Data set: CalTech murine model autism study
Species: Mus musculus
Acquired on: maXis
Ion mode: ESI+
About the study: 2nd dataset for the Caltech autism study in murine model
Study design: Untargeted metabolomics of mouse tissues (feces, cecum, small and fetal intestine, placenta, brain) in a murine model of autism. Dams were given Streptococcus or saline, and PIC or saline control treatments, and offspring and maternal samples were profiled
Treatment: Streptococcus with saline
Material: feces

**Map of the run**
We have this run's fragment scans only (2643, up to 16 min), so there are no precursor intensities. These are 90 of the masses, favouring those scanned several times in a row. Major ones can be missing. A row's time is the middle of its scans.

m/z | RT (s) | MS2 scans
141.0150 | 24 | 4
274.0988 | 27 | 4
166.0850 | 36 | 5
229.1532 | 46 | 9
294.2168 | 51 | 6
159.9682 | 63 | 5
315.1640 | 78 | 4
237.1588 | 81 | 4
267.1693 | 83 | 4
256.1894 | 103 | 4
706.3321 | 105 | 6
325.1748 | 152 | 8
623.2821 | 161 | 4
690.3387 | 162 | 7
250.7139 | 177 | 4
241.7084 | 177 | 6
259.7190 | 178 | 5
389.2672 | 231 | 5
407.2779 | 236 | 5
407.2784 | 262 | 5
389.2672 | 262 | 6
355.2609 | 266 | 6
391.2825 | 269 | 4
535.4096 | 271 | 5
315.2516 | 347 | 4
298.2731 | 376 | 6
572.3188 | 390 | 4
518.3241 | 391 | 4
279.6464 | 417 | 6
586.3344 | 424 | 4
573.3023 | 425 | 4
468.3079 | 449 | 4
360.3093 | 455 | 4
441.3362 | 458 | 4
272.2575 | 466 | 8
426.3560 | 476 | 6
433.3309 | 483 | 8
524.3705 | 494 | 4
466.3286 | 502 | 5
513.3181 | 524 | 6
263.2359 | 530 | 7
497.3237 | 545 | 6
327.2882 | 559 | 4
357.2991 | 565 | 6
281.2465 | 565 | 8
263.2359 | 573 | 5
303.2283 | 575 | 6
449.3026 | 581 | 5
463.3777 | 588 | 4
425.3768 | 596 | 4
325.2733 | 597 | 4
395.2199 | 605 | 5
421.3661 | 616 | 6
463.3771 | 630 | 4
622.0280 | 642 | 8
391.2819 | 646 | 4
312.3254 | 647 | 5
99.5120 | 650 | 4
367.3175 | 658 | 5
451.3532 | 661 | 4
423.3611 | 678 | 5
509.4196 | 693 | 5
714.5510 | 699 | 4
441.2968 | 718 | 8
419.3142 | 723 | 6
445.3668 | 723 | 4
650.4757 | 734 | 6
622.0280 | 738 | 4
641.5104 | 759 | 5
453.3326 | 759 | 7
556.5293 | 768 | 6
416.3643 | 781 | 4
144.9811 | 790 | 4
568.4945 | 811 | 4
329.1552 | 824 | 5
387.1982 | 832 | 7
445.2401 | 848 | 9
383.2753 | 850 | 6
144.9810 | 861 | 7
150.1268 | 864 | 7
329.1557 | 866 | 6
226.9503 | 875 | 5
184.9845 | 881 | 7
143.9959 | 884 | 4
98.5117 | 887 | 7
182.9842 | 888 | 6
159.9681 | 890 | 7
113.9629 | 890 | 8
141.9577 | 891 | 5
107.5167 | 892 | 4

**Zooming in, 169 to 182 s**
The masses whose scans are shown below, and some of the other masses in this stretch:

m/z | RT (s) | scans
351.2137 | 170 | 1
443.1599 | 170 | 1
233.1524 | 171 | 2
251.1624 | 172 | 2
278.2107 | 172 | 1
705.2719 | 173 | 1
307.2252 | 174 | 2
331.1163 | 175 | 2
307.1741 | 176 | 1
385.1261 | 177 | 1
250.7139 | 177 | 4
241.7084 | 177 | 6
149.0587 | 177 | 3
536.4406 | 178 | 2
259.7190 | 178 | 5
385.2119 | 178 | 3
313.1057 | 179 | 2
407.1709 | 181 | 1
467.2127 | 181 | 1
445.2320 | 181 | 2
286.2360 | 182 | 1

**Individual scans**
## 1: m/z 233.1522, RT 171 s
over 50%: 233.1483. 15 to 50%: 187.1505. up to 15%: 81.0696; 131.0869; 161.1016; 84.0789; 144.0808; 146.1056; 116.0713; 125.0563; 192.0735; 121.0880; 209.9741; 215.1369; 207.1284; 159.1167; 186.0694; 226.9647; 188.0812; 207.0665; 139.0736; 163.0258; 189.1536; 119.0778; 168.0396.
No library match. No confident formula. By mass alone: 159.1167 C12H15+, 81.0696 C6H9+.

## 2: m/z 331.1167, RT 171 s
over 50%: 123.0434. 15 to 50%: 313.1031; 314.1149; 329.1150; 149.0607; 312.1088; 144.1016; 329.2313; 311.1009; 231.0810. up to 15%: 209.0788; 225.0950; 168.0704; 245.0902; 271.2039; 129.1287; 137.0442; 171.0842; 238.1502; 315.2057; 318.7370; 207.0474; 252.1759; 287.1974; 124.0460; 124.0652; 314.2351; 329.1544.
The ion is C18H19O6+.

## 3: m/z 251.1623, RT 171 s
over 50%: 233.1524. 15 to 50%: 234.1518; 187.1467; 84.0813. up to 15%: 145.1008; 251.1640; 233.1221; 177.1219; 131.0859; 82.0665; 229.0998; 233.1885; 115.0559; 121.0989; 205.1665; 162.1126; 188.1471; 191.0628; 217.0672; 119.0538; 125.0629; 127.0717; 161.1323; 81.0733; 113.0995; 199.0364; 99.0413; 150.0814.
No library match. No confident formula. Losses from the precursor: H2O to 233.1524, CH2O2 + H2O to 187.1467. By mass alone: 161.1323 C12H17+, 145.1008 C11H13+, 84.0813 C5H10N+. Possible markers: 84.0813 (lysine or pipecolate immonium).

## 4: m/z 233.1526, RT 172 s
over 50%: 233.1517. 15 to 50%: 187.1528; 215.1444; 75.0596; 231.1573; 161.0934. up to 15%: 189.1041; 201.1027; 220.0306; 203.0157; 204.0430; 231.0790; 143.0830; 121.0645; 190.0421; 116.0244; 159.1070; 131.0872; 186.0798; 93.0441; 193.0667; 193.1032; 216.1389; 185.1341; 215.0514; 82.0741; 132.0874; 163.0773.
Ion formula probably C15H21O2+. Much of the strong signal is not assigned to this ion.

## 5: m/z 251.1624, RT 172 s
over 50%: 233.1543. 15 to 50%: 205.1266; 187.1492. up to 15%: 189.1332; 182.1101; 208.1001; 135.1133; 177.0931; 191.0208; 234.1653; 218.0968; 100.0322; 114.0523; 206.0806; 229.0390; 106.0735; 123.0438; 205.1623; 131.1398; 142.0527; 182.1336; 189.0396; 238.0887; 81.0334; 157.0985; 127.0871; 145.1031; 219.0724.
The ion is C15H23O3+. A better scan would help confirm this. Much of the strong signal is not assigned to this ion.

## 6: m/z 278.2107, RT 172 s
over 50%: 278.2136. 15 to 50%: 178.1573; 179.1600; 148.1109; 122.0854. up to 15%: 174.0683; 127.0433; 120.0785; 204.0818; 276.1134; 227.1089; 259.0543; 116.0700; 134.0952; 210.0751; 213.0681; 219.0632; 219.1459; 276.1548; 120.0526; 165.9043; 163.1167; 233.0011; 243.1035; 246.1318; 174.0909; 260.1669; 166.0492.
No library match. No confident formula. By mass alone: 148.1109 C10H14N+, 134.0952 C9H12N+, 116.0700 C5H10NO2+.

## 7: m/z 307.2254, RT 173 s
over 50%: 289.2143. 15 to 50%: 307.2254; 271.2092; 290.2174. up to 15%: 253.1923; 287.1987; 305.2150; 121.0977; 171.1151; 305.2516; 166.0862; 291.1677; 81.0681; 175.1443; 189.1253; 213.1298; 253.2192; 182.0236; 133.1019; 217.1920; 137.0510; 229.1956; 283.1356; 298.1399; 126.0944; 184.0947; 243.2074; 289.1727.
[M+H]+ of C19H30O3; best candidate, uncertain: Oxandrolone, CC12COC(=O)CC1CCC1C2CCC2(C)C1CCC2(C)O.

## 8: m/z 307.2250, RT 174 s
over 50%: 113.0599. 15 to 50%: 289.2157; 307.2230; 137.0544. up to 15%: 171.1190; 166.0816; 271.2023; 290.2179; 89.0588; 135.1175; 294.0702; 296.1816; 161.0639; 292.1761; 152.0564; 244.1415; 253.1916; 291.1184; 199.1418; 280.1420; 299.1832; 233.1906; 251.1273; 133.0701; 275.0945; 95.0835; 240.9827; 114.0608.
[M+H]+ of C19H30O3; best candidate, uncertain: Oxandrolone, CC12COC(=O)CC1CCC1C2CCC2(C)C1CCC2(C)O. Confidence 0.57.
Ranked candidates for C19H30O3 [M+H]+:
Oxandrolone, CC12COC(=O)CC1CCC1C2CCC2(C)C1CCC2(C)O 0.57
CC12CC(O)C3C(CCC4CC(O)CCC43C)C1CCC2=O 0.21
3,17-Dihydroxyandrostan-11-one #, CC12CC(=O)C3C(CCC4CC(O)CCC43C)C1CCC2O 0.03
other 0.19
Assigned peaks:
113.0599 C6H9O2+
289.2157 C19H29O2+
307.2230 C19H31O3+ precursor

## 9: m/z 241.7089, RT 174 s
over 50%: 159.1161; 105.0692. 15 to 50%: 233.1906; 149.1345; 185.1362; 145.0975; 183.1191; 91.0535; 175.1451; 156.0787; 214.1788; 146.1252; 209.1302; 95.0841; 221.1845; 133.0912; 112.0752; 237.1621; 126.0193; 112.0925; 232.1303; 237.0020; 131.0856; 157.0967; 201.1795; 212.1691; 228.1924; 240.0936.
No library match. No confident formula.

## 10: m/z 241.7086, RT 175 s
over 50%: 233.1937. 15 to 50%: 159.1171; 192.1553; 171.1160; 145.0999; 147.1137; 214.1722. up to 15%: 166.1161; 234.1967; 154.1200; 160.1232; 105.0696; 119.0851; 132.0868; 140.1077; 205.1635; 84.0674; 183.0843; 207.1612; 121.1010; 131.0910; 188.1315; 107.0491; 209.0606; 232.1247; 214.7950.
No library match. No confident formula.

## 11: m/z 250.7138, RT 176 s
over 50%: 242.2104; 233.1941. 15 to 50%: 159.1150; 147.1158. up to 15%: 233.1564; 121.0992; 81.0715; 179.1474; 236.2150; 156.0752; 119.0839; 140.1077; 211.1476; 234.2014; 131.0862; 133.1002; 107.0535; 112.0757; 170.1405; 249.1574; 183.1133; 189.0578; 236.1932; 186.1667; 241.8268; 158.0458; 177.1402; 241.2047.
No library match. No confident formula.

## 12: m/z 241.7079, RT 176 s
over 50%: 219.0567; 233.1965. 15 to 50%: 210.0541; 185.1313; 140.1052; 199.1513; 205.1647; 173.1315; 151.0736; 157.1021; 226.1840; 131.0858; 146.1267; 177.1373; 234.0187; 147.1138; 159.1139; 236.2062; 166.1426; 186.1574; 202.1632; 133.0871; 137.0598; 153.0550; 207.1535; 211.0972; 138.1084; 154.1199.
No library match. No confident formula.

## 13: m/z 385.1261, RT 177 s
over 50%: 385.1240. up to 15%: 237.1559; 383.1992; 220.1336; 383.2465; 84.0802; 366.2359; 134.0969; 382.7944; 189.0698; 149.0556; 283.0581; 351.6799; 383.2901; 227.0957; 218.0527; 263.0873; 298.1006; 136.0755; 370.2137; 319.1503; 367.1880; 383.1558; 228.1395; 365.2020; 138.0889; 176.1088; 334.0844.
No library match. No confident formula. By mass alone: 136.0755 C8H10NO+, 84.0802 C5H10N+. Possible markers: 136.0755 (tyrosine immonium), 84.0802 (lysine or pipecolate immonium).

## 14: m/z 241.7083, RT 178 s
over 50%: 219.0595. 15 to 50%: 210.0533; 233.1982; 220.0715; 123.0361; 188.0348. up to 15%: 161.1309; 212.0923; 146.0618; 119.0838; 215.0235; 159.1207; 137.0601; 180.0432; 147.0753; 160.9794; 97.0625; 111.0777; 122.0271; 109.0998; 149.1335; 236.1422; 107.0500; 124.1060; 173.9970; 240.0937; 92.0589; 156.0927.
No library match. No confident formula.

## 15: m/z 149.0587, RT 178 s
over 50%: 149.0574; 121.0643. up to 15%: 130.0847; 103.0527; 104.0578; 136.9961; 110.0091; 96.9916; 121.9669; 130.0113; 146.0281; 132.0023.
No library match. No confident formula. Losses from the precursor: CO to 121.0643, CH2O2 to 103.0527. By mass alone: 121.0643 C8H9O+.

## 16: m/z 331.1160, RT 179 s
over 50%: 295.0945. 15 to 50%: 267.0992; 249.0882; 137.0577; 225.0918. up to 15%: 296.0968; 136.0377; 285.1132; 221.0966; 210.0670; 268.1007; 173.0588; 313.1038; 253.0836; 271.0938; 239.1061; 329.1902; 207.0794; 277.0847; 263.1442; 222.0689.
Ion C18H19O6+, likely [M+H]+ of C18H18O6; structure open. Confidence 0.87.
Ranked candidates for C18H18O6 [M+H]+:
O=C(O)CCc1ccc(O)c(-c2cc(CCC(=O)O)ccc2O)c1 0.25
O=C(O)CCc1ccc(Oc2cc(CCC(=O)O)ccc2O)cc1 0.08
other 0.67
Assigned peaks:
173.0588 C11H9O2+
207.0794 C15H11O+
239.1061 C16H15O2+
253.0836 C16H13O3+
267.0992 C17H15O3+
271.0938 C16H15O4+
277.0847 C18H13O3+
295.0945 C18H15O4+
313.1038 C18H17O5+

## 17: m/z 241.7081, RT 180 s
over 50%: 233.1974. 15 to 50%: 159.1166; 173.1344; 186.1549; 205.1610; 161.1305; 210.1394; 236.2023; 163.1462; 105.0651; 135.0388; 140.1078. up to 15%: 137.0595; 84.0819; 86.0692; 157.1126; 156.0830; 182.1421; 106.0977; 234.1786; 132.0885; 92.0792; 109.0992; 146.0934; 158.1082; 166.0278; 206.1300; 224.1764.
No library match. No confident formula.

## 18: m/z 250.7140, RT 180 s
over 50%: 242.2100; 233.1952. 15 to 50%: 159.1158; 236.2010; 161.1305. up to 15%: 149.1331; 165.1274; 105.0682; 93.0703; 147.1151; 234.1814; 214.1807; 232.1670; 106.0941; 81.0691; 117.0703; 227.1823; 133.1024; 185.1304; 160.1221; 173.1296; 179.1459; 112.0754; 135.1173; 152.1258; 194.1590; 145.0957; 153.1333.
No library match. No confident formula.

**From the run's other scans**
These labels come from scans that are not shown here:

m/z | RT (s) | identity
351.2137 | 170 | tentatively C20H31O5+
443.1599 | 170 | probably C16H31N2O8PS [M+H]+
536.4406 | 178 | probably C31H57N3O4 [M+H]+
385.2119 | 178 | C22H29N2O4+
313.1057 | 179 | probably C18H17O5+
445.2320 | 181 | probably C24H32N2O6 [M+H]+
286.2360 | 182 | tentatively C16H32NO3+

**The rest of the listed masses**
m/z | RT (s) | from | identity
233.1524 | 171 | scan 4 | tentatively C15H21O2+ (the spectrum may be mixed)
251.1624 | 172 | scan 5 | probably C15H23O3+ (the spectrum may be mixed)
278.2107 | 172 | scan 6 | unassigned
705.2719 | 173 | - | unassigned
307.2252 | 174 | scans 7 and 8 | tentatively Oxandrolone, C19H30O3 [M+H]+
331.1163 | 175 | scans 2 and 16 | probably C18H18O6 [M+H]+
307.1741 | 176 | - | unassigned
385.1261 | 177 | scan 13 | unassigned
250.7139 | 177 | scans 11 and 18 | unassigned
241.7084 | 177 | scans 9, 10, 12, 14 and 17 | unassigned
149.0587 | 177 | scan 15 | unassigned
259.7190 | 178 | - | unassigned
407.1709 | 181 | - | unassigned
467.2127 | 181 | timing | probably [M+Na]+ of the molecule that gives 445.2320 (C24H32N2O6)

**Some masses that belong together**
- At 181 s, 2 masses probably come from one molecule, C24H32N2O6: 445.2320 [M+H]+ and 467.2127 [M+Na]+.